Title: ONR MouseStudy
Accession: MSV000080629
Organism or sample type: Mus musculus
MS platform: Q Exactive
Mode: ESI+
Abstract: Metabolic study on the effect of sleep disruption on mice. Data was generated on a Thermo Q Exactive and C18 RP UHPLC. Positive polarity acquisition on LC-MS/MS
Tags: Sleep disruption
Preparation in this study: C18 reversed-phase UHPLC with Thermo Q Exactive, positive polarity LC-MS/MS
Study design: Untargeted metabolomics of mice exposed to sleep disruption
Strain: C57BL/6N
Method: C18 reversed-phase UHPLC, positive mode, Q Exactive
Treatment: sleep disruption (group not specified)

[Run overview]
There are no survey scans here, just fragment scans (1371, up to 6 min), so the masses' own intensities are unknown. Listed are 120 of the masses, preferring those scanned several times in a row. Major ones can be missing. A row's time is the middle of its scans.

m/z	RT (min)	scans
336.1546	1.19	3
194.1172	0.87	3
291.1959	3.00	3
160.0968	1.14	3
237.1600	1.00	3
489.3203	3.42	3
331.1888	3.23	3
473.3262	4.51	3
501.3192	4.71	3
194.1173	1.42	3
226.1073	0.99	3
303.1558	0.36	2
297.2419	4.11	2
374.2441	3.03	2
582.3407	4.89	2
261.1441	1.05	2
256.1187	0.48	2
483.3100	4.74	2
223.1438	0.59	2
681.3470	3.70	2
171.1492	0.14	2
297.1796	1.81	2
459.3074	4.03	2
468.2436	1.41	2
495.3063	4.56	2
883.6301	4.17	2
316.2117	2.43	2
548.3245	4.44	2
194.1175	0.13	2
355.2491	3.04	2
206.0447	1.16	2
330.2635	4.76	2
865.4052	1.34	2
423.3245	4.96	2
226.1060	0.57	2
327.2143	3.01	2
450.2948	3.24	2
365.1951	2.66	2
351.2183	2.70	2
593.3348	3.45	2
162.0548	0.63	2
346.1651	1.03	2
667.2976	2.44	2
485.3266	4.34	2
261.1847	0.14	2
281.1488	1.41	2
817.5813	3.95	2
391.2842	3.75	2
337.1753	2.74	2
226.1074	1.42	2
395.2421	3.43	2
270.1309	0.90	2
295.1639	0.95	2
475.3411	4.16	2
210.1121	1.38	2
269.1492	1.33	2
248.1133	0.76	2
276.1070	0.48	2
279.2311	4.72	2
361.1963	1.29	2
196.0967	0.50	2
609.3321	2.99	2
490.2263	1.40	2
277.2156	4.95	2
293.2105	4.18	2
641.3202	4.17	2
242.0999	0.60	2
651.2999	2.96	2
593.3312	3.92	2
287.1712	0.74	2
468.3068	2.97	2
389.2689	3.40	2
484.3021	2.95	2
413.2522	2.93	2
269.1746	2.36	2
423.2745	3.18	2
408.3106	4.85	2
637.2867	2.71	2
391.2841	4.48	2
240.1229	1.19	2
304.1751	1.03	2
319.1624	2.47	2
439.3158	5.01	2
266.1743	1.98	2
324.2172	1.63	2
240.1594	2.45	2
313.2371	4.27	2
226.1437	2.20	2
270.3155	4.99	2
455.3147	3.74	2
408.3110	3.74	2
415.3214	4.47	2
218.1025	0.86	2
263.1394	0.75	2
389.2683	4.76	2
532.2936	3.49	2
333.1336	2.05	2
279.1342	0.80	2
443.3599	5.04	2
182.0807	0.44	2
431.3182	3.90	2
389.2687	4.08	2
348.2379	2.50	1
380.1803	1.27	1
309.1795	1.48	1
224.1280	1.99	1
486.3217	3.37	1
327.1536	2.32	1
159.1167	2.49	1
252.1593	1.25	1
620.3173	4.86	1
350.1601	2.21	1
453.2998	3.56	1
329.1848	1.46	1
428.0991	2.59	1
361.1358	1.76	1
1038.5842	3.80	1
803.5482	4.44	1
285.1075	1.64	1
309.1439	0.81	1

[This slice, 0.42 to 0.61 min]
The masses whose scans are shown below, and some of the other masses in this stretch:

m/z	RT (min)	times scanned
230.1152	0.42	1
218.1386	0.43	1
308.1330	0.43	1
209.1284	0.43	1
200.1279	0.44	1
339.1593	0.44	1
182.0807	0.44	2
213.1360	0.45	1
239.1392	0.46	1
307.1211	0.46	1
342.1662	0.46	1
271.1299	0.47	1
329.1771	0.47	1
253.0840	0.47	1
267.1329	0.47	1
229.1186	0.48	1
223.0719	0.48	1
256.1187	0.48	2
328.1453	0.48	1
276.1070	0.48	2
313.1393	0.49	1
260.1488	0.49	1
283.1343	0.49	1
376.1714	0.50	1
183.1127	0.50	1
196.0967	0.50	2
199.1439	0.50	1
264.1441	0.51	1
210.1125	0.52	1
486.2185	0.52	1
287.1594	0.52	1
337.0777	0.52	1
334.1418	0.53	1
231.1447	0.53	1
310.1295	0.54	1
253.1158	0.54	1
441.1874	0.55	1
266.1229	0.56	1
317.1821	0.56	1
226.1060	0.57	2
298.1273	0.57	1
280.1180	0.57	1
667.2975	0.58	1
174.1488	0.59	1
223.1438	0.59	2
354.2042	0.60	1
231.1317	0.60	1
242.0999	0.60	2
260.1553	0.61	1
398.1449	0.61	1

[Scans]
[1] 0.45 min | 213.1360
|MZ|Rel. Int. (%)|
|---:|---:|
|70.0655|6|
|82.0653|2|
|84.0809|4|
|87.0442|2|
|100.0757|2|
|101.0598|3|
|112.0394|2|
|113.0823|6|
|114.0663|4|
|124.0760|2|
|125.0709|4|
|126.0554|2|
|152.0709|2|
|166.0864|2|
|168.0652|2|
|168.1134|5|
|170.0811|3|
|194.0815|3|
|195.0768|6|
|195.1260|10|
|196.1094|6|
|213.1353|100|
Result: Best ion formula, uncertain: C9H17N4O2+. Confidence 0.85.
Fragment ions:
  70.0655: C4H8N+ (C5H9N3O2 lost)
  82.0653: C5H8N+ (C4H9N3O2 lost)
  84.0809: C5H10N+ (C4H7N3O2 lost)
  87.0442: C4H7O2+ (C5H10N4 lost)
  100.0757: C5H10NO+ (C4H7N3O lost)
  101.0598: C5H9O2+ (C4H8N4 lost)
  112.0394: C5H6NO2+ (C4H11N3 lost)
  113.0823: C4H9N4+ (C5H8O2 lost)
  114.0663: C4H8N3O+ (C5H9NO lost)
  124.0760: C7H10NO+ (C2H7N3O lost)
  125.0709: C6H9N2O+ (C3H8N2O lost)
  126.0554: C6H8NO2+ (C3H9N3 lost)
  152.0709: C8H10NO2+ (CH7N3 lost)
  168.1134: C8H14N3O+ (CH3NO lost)
  213.1353: C9H17N4O2+ precursor

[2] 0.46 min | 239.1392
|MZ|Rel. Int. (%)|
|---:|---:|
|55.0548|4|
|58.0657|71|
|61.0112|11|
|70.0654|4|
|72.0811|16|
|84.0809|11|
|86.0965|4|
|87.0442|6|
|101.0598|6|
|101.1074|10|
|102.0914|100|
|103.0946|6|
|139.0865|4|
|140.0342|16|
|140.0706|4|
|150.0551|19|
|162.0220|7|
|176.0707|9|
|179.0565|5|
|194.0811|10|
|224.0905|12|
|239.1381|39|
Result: Composition C12H19N2O3+; not identified further. A better scan would help confirm this. Confidence 0.94.
Fragment ions:
  58.0657: C3H8N+ (C9H11NO3 lost)
  72.0811: C4H10N+ (C8H9NO3 lost)
  84.0809: C5H10N+ (C7H9NO3 lost)
  87.0442: C4H7O2+ (C8H12N2O lost)
  101.0598: C5H9O2+ (C7H10N2O lost)
  101.1074: C5H13N2+ (C7H6O3 lost)
  102.0914: C5H12NO+ (C7H7NO2 lost)
  140.0342: C6H6NO3+ (C6H13N lost)
  140.0706: C7H10NO2+ (C5H9NO lost)
  150.0551: C8H8NO2+ (C4H11NO lost)
  176.0707: C10H10NO2+
  194.0811: C10H12NO3+ (C2H7N lost)
  239.1381: C12H19N2O3+ precursor

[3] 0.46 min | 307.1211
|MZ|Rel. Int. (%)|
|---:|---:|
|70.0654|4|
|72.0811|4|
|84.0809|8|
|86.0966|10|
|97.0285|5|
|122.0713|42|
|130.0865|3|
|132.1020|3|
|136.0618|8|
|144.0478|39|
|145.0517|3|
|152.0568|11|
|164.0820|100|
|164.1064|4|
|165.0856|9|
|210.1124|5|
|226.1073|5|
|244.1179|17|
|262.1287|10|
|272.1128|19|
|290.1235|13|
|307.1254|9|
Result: C14H19N4O2S+; most likely C14H19N4O2S as [M]+. No structure assigned. Confidence 0.87.
Chance of each structure for C14H19N4O2S [M]+:
  0.16 CC(=O)Nc1nc(C)ncc1C[n+]1csc(CCO)c1C (in silico)
  0.08 CC(=O)OCCc1sc[n+](Cc2cnc(C)nc2N)c1C
  0.05 CC(=O)Nc1ccc(C[n+]2csc(CCO)c2C)c(N)n1
  0.71 not listed
Fragment ions:
  70.0654: C4H8N+
  72.0811: C4H10N+
  84.0809: C5H10N+
  86.0966: C5H12N+
  97.0285: C5H5O2+
  122.0713: C6H8N3+ (C8H11NO2S lost)
  144.0478: C6H10NOS+ (C8H9N3O lost)
  164.0820: C8H10N3O+ (C6H9NOS lost)
  307.1254: C14H19N4O2S+ precursor

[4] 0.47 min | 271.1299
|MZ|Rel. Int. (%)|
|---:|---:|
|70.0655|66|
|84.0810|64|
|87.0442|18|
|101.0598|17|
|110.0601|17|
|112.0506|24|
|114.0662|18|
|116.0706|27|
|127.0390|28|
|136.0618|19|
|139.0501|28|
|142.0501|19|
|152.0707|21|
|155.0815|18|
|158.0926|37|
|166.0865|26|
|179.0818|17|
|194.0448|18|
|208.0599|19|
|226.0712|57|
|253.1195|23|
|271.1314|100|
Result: Losses from the precursor: H2O to 253.1195, C2H7N to 226.0712. Ranked ion formulas (unconfirmed): C12H19N2O5+ 0.66. If right, neutral C12H18N2O5, [M+H]+. Assuming C12H19N2O5+: assigned ions: 253.1195 C12H17N2O4+, 226.0712 C10H12NO5+, 208.0599 C10H10NO4+, 194.0448 C9H8NO4+, 179.0818 C9H11N2O2+, 166.0865 C9H12NO2+, 155.0815 C7H11N2O2+, 152.0707 C8H10NO2+, 142.0501 C6H8NO3+, 139.0501 C6H7N2O2+, 127.0390 C6H7O3+, 116.0706 C5H10NO2+, 110.0601 C6H8NO+, 101.0598 C5H9O2+, 87.0442 C4H7O2+, 84.0810 C5H10N+, 70.0655 C4H8N+.

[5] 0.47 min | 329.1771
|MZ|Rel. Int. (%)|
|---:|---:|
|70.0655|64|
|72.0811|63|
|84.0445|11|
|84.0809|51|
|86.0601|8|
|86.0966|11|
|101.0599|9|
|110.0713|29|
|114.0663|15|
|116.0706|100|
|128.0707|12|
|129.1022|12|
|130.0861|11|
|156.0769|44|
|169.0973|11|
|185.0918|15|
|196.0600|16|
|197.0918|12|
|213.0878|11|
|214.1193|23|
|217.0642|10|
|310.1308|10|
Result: Small ions: 116.0706 C5H10NO2+, 101.0599 C5H9O2+, 86.0966 C5H12N+, 86.0601 C4H8NO+, 84.0809 C5H10N+, 84.0445 C4H6NO+, 72.0811 C4H10N+, 70.0655 C4H8N+. Possible markers: 84.0809 (lysine or pipecolate immonium), 70.0655 (proline immonium).

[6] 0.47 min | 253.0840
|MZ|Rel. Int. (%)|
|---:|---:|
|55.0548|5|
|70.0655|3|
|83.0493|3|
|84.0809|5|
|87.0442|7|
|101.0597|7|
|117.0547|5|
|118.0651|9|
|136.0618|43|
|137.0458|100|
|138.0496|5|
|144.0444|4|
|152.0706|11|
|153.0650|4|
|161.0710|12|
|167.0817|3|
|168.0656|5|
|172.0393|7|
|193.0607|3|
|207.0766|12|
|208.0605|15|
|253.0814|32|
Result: Small ions: 118.0651 C8H8N+, 117.0547 C5H9O3+, 87.0442 C4H7O2+.

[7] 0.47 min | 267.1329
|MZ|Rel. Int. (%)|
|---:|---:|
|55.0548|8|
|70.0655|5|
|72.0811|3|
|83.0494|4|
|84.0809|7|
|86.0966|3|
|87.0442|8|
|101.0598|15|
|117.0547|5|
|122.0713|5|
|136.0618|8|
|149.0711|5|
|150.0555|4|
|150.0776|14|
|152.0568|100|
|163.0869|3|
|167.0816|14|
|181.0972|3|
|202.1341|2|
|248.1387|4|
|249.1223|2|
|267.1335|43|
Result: Best ion formula, uncertain: C13H19N2O4+. The call may need more than this one scan.

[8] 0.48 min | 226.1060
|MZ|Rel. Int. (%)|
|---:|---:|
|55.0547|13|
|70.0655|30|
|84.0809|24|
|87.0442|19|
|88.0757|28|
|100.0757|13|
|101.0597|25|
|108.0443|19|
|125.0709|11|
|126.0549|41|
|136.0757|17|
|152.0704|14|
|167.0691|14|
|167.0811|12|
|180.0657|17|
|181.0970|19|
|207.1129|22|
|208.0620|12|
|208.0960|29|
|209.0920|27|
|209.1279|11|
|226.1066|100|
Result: C11H16NO4+; most likely C11H15NO4 as [M+H]+. No structure assigned. A better scan would help confirm this. Confidence 0.77.
Fragment ions:
  55.0547: C4H7+ (C7H9NO4 lost)
  70.0655: C4H8N+ (C7H8O4 lost)
  84.0809: C5H10N+ (C6H6O4 lost)
  87.0442: C4H7O2+ (C7H9NO2 lost)
  88.0757: C4H10NO+ (C7H6O3 lost)
  100.0757: C5H10NO+ (C6H6O3 lost)
  101.0597: C5H9O2+ (C6H7NO2 lost)
  108.0443: C6H6NO+ (C5H10O3 lost)
  126.0549: C6H8NO2+ (C5H8O2 lost)
  136.0757: C8H10NO+ (C3H6O3 lost)
  152.0704: C8H10NO2+ (C3H6O2 lost)
  180.0657: C9H10NO3+ (C2H6O lost)
  208.0960: C11H14NO3+ (H2O lost)
  226.1066: C11H16NO4+ precursor

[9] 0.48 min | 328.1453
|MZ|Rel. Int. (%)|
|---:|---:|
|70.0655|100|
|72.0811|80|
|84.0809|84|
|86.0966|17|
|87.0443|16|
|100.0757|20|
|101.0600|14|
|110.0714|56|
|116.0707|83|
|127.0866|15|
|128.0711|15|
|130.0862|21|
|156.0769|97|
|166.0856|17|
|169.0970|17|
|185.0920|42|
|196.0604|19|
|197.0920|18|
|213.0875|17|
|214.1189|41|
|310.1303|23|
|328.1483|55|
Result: Small ions: 128.0711 C6H10NO2+, 116.0707 C5H10NO2+, 101.0600 C5H9O2+, 87.0443 C4H7O2+, 86.0966 C5H12N+, 84.0809 C5H10N+, 72.0811 C4H10N+, 70.0655 C4H8N+. Possible markers: 86.0966 (leucine or isoleucine immonium), 84.0809 (lysine or pipecolate immonium), 70.0655 (proline immonium).

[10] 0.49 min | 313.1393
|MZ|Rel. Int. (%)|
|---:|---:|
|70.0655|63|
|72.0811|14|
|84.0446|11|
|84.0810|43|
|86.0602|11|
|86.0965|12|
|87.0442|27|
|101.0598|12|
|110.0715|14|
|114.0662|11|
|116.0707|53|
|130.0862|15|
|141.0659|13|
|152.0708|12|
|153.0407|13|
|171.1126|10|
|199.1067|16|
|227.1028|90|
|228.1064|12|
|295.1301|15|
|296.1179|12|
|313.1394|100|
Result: Best ion formula, uncertain: C14H21N2O6+. The call may need more than this one scan. Confidence 0.60.
Fragment ions:
  70.0655: C4H8N+
  72.0811: C4H10N+
  84.0446: C4H6NO+
  84.0810: C5H10N+
  86.0602: C4H8NO+
  86.0965: C5H12N+
  87.0442: C4H7O2+
  101.0598: C5H9O2+
  116.0707: C5H10NO2+ (C9H11NO4 lost)
  130.0862: C6H12NO2+ (C8H9NO4 lost)
  141.0659: C6H9N2O2+ (C8H12O4 lost)
  152.0708: C8H10NO2+ (C6H11NO4 lost)
  171.1126: C8H15N2O2+ (C6H6O4 lost)
  199.1067: C9H15N2O3+ (C5H6O3 lost)
  227.1028: C10H15N2O4+ (C4H6O2 lost)
  295.1301: C14H19N2O5+ (H2O lost)
  313.1394: C14H21N2O6+ precursor

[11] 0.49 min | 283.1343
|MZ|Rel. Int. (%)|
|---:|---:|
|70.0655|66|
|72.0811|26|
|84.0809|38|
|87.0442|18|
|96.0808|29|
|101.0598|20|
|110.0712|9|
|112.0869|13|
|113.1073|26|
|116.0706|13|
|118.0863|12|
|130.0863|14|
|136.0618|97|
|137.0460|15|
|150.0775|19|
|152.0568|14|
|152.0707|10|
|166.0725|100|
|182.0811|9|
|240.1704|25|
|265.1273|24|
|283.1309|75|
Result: Small ions: 87.0442 C4H7O2+, 84.0809 C5H10N+, 72.0811 C4H10N+, 70.0655 C4H8N+. Possible markers: 84.0809 (lysine or pipecolate immonium), 70.0655 (proline immonium).

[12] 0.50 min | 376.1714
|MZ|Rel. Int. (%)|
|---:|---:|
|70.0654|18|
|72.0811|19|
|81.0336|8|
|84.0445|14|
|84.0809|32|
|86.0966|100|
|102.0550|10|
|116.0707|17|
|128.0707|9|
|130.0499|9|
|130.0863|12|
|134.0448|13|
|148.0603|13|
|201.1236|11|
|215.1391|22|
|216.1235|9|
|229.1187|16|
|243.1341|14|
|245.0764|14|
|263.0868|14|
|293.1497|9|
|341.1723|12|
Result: Tentatively Ile-Glu-Asp, CCC(C)C(N)C(=O)NC(CCC(=O)O)C(=O)NC(CC(=O)O)C(=O)O or a related isomer (C15H25N3O8, [M+H]+). Confidence 0.52. Class: Polypeptides.
Chance of each structure for C15H25N3O8 [M+H]+:
  0.33 Ile-Glu-Asp, CCC(C)C(N)C(=O)NC(CCC(=O)O)C(=O)NC(CC(=O)O)C(=O)O
  0.05 Leu-Glu-Asp, CC(C)CC(N)C(=O)NC(CCC(=O)O)C(=O)NC(CC(=O)O)C(=O)O
  0.62 not listed
Fragment ions:
  70.0654: C4H8N+
  72.0811: C4H10N+
  81.0336: C5H5O+
  84.0445: C4H6NO+
  84.0809: C5H10N+
  86.0966: C5H12N+
  102.0550: C4H8NO2+
  116.0707: C5H10NO2+
  128.0707: C6H10NO2+
  130.0499: C5H8NO3+
  130.0863: C6H12NO2+
  134.0448: C4H8NO4+
  148.0603: C5H10NO4+
  201.1236: C9H17N2O3+ (C6H9NO5 lost)
  215.1391: C10H19N2O3+ (C5H7NO5 lost)
  216.1235: C10H18NO4+ (C5H8N2O4 lost)
  229.1187: C10H17N2O4+ (C5H9NO4 lost)
  243.1341: C11H19N2O4+ (C4H7NO4 lost)
  245.0764: C9H13N2O6+ (C6H13NO2 lost)
  263.0868: C9H15N2O7+ (C6H11NO lost)

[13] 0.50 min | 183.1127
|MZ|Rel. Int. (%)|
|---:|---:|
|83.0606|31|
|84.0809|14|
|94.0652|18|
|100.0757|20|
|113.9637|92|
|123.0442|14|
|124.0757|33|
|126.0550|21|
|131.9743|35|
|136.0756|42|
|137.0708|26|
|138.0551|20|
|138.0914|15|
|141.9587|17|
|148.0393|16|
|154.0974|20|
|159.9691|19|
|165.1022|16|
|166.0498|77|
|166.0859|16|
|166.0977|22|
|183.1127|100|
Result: Best ion formula, uncertain: C9H15N2O2+. The call may need more than this one scan.

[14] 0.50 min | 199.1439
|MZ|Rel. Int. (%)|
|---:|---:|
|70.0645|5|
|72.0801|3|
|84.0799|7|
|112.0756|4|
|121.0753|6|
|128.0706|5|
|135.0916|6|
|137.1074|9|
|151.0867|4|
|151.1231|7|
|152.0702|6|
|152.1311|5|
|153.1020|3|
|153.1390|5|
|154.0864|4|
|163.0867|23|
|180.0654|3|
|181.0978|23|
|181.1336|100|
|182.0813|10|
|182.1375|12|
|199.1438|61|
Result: C10H19N2O2+; most likely C10H18N2O2 as [M+H]+. No structure assigned. Confidence 0.73.
Fragment ions:
  70.0645: C4H8N+ (C6H11NO2 lost)
  84.0799: C5H10N+ (C5H9NO2 lost)
  112.0756: C6H10NO+ (C4H9NO lost)
  121.0753: C7H9N2+
  128.0706: C6H10NO2+ (C4H9N lost)
  135.0916: C8H11N2+
  137.1074: C8H13N2+ (C2H6O2 lost)
  151.0867: C8H11N2O+
  151.1231: C9H15N2+ (CH4O2 lost)
  153.1390: C9H17N2+ (CH2O2 lost)
  154.0864: C8H12NO2+ (C2H7N lost)
  181.1336: C10H17N2O+ (H2O lost)
  199.1438: C10H19N2O2+ precursor

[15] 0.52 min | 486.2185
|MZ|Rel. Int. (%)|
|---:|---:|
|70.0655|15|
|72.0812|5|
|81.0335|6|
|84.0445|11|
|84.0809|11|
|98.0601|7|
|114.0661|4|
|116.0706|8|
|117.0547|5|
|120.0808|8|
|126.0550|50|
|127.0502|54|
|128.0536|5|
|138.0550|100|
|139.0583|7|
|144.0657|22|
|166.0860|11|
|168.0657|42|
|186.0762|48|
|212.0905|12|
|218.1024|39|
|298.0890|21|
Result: Best ion formula, uncertain: C19H36NO13+. Confidence 0.59.
Fragment ions:
  70.0655: C4H8N+
  72.0812: C4H10N+
  81.0335: C5H5O+
  84.0445: C4H6NO+
  84.0809: C5H10N+
  98.0601: C5H8NO+
  116.0706: C5H10NO2+
  117.0547: C5H9O3+
  120.0808: C8H10N+
  126.0550: C6H8NO2+
  138.0550: C7H8NO2+
  144.0657: C6H10NO3+
  166.0860: C9H12NO2+
  168.0657: C8H10NO3+
  186.0762: C8H12NO4+
  212.0905: C10H14NO4+
  218.1024: C9H16NO5+

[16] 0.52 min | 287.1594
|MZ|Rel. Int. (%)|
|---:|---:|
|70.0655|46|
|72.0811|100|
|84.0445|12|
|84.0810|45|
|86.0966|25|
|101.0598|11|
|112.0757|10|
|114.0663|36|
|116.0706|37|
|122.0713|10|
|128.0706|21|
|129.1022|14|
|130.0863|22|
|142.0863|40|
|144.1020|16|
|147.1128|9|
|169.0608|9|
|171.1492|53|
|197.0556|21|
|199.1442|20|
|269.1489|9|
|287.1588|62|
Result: C13H23N2O5+; most likely C13H22N2O5 as [M+H]+. No structure assigned. Confidence 0.82. Class: Carboxylic acids and derivatives.
Fragment ions:
  70.0655: C4H8N+
  72.0811: C4H10N+
  84.0445: C4H6NO+
  84.0810: C5H10N+
  86.0966: C5H12N+
  101.0598: C5H9O2+ (C8H14N2O3 lost)
  112.0757: C6H10NO+ (C7H13NO4 lost)
  116.0706: C5H10NO2+ (C8H13NO3 lost)
  128.0706: C6H10NO2+ (C7H13NO3 lost)
  129.1022: C6H13N2O+ (C7H10O4 lost)
  130.0863: C6H12NO2+ (C7H11NO3 lost)
  142.0863: C7H12NO2+ (C6H11NO3 lost)
  144.1020: C7H14NO2+ (C6H9NO3 lost)
  147.1128: C6H15N2O2+ (C7H8O3 lost)
  169.0608: C7H9N2O3+ (C6H14O2 lost)
  171.1492: C9H19N2O+ (C4H4O4 lost)
  199.1442: C10H19N2O2+ (C3H4O3 lost)
  269.1489: C13H21N2O4+ (H2O lost)
  287.1588: C13H23N2O5+ precursor

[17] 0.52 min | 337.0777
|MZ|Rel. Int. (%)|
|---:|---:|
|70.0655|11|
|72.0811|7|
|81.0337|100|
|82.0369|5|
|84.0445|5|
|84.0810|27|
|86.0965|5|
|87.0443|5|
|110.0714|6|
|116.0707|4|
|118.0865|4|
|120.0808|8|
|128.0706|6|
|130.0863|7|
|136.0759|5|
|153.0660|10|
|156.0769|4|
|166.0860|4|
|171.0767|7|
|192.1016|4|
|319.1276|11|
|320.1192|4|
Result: Small ions: 120.0808 C8H10N+, 87.0443 C4H7O2+, 84.0810 C5H10N+, 81.0337 C5H5O+, 72.0811 C4H10N+, 70.0655 C4H8N+. Possible markers: 84.0810 (lysine or pipecolate immonium). Ranked ion formulas (unconfirmed): C13H13N4O7+ 0.21.

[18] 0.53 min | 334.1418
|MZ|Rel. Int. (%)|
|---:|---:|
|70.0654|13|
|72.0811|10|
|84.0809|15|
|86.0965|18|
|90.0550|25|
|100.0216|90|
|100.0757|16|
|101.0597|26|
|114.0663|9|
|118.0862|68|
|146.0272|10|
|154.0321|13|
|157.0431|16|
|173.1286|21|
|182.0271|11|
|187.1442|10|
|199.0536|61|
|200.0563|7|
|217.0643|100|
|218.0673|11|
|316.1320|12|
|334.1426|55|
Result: Losses from the precursor: H2O to 316.1320. Small ions: 118.0862 C5H12NO2+, 90.0550 C3H8NO2+, 86.0965 C5H12N+, 84.0809 C5H10N+, 72.0811 C4H10N+, 70.0654 C4H8N+. Possible markers: 86.0965 (leucine or isoleucine immonium), 84.0809 (lysine or pipecolate immonium). Ranked ion formulas (unconfirmed): C13H24N3O5S+ 0.31.

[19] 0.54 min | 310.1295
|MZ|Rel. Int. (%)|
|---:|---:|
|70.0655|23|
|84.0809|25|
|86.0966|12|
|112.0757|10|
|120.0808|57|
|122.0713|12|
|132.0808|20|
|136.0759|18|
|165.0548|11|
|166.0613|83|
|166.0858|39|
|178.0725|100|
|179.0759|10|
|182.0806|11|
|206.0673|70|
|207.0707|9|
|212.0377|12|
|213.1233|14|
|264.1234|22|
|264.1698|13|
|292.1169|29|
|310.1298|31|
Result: Composition C15H20NO6+; not identified further. A better scan would help confirm this.

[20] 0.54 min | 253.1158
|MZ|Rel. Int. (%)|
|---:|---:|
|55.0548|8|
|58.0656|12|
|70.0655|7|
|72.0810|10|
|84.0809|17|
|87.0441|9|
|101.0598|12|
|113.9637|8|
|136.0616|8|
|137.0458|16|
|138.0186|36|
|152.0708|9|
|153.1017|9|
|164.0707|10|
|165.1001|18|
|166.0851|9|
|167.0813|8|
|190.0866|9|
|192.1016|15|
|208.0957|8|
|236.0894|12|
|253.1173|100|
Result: [M+Na]+ of C10H18N2O4; best candidate, uncertain: N,N'-Diacetyl-lysine, CC(=O)NCCCCC(NC(C)=O)C(=O)O. Confidence 0.59.
Chance of each structure for C10H18N2O4 [M+Na]+:
  0.59 N,N'-Diacetyl-lysine, CC(=O)NCCCCC(NC(C)=O)C(=O)O
  0.41 not listed
Fragment ions:
  55.0548: C4H7+ (C6H11N2NaO4 lost)
  58.0656: C3H8N+ (C7H10NNaO4 lost)
  70.0655: C4H8N+ (C6H10NNaO4 lost)
  72.0810: C4H10N+ (C6H8NNaO4 lost)
  84.0809: C5H10N+ (C5H8NNaO4 lost)
  87.0441: C4H7O2+ (C6H11N2NaO2 lost)
  101.0598: C5H9O2+ (C5H9N2NaO2 lost)
  138.0186: C6H4NO3+
  152.0708: C8H10NO2+
  153.1017: C8H13N2O+ (C2H5NaO3 lost)
  164.0707: C9H10NO2+
  165.1001: C7H14N2NaO+ (C3H4O3 lost)
  167.0813: C8H11N2O2+
  236.0894: C10H15NNaO4+ (NH3 lost)
  253.1173: C10H18N2NaO4+ precursor

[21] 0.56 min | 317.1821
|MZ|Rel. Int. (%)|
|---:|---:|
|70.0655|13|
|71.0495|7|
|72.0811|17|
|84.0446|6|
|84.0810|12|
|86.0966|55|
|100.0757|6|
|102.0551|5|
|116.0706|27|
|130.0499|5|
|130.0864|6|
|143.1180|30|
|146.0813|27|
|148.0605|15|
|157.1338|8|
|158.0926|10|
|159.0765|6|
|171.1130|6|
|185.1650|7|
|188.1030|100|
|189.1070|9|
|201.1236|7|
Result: C13H25N4O5+; most likely C13H24N4O5 as [M+H]+. No structure assigned. A better scan would help confirm this. Confidence 0.78.
Chance of each structure for C13H24N4O5 [M+H]+:
  0.12 Ile-Asn-Ala, CCC(C)C(N)C(=O)NC(CC(N)=O)C(=O)NC(C)C(=O)O
  0.05 Leu-Asn-Ala, CC(C)CC(N)C(=O)NC(CC(N)=O)C(=O)NC(C)C(=O)O
  0.83 not listed
Fragment ions:
  70.0655: C4H8N+
  71.0495: C4H7O+
  72.0811: C4H10N+
  84.0446: C4H6NO+
  84.0810: C5H10N+
  86.0966: C5H12N+
  100.0757: C5H10NO+
  102.0551: C4H8NO2+
  116.0706: C5H10NO2+
  130.0499: C5H8NO3+ (C8H17N3O2 lost)
  130.0864: C6H12NO2+ (C7H13N3O3 lost)
  143.1180: C7H15N2O+ (C6H10N2O4 lost)
  146.0813: C6H12NO3+ (C7H13N3O2 lost)
  148.0605: C5H10NO4+ (C8H15N3O lost)
  157.1338: C8H17N2O+ (C5H8N2O4 lost)
  158.0926: C6H12N3O2+ (C7H13NO3 lost)
  159.0765: C6H11N2O3+ (C7H14N2O2 lost)
  171.1130: C8H15N2O2+ (C5H10N2O3 lost)
  185.1650: C10H21N2O+ (C3H4N2O4 lost)
  188.1030: C7H14N3O3+ (C6H11NO2 lost)
  201.1236: C9H17N2O3+ (C4H8N2O2 lost)

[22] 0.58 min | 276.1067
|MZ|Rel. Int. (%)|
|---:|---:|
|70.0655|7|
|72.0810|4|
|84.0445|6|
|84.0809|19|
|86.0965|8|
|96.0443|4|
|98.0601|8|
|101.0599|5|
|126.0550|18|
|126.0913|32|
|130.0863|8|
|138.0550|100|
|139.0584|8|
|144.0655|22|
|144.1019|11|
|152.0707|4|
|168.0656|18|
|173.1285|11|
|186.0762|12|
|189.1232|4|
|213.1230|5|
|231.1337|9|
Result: Composition C11H18NO7+; not identified further. Confidence 1.00.
Chance of each structure:
  0.28 N-Acetylmuramic Acid, CC(=O)NC1C(O)OC(CO)C(O)C1OC(C)C(=O)O as [M+H-H2O]+
  0.25 CC(O)=NC1C2OCC(O2)C(O)C1OC(C)C(=O)O as [M+H]+
  0.23 C=CC(=O)N(C(C)=O)C1C(O)OC(CO)C(O)C1O as [M+H]+
  0.24 not listed
Fragment ions:
  70.0655: C4H8N+
  72.0810: C4H10N+
  84.0445: C4H6NO+ (C7H12O6 lost)
  84.0809: C5H10N+ (C6H8O7 lost)
  86.0965: C5H12N+ (C6H6O7 lost)
  96.0443: C5H6NO+ (C6H12O6 lost)
  98.0601: C5H8NO+ (C6H10O6 lost)
  101.0599: C5H9O2+ (C6H9NO5 lost)
  126.0550: C6H8NO2+ (C5H10O5 lost)
  126.0913: C7H12NO+ (C4H6O6 lost)
  130.0863: C6H12NO2+ (C5H6O5 lost)
  138.0550: C7H8NO2+ (C4H10O5 lost)
  144.0655: C6H10NO3+ (C5H8O4 lost)
  144.1019: C7H14NO2+ (C4H4O5 lost)
  152.0707: C8H10NO2+ (C3H8O5 lost)
  168.0656: C8H10NO3+ (C3H8O4 lost)
  186.0762: C8H12NO4+ (C3H6O3 lost)

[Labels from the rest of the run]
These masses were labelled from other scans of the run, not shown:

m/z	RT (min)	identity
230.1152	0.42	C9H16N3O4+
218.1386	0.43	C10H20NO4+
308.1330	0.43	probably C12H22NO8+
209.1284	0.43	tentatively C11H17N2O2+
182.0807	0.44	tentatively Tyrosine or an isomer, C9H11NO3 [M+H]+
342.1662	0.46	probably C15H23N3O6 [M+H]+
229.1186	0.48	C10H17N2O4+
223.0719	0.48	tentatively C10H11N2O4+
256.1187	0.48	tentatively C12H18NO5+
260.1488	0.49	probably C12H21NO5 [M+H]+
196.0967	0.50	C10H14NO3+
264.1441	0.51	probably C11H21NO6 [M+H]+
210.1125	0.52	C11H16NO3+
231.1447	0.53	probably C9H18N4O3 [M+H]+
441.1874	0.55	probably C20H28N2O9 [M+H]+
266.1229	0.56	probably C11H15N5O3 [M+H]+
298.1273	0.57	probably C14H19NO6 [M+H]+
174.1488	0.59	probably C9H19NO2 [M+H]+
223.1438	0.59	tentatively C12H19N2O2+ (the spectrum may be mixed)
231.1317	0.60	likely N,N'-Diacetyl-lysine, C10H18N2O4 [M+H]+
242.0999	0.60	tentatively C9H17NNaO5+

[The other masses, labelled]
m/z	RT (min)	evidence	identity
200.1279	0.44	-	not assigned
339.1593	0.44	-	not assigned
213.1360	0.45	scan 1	tentatively C9H17N4O2+
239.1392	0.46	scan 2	probably C12H19N2O3+
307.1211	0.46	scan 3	probably C14H19N4O2S [M]+
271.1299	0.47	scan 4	not assigned
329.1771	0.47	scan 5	not assigned
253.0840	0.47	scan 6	not assigned
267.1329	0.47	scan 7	tentatively C13H19N2O4+
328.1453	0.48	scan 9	not assigned
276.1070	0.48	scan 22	C11H18NO7+
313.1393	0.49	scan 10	tentatively C14H21N2O6+
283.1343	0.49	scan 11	not assigned
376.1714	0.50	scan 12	tentatively Ile-Glu-Asp or an isomer, C15H25N3O8 [M+H]+
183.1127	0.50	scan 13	tentatively C9H15N2O2+
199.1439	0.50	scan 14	probably C10H18N2O2 [M+H]+
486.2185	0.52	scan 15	tentatively C19H36NO13+
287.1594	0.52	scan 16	probably C13H22N2O5 [M+H]+
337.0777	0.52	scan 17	not assigned
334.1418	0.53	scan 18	not assigned
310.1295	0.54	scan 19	probably C15H20NO6+
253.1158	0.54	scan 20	tentatively N,N'-Diacetyl-lysine, C10H18N2O4 [M+Na]+
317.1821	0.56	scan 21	probably C13H24N4O5 [M+H]+
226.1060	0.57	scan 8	probably C11H15NO4 [M+H]+
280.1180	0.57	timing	probably [M+H-H2O]+ of the molecule that gives 298.1273 (C14H19NO6)
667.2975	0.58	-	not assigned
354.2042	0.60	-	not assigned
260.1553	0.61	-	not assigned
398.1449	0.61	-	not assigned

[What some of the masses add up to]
- At 0.57 min, 2 masses probably come from one molecule, C14H19NO6: 298.1273 [M+H]+ and 280.1180 [M+H-H2O]+.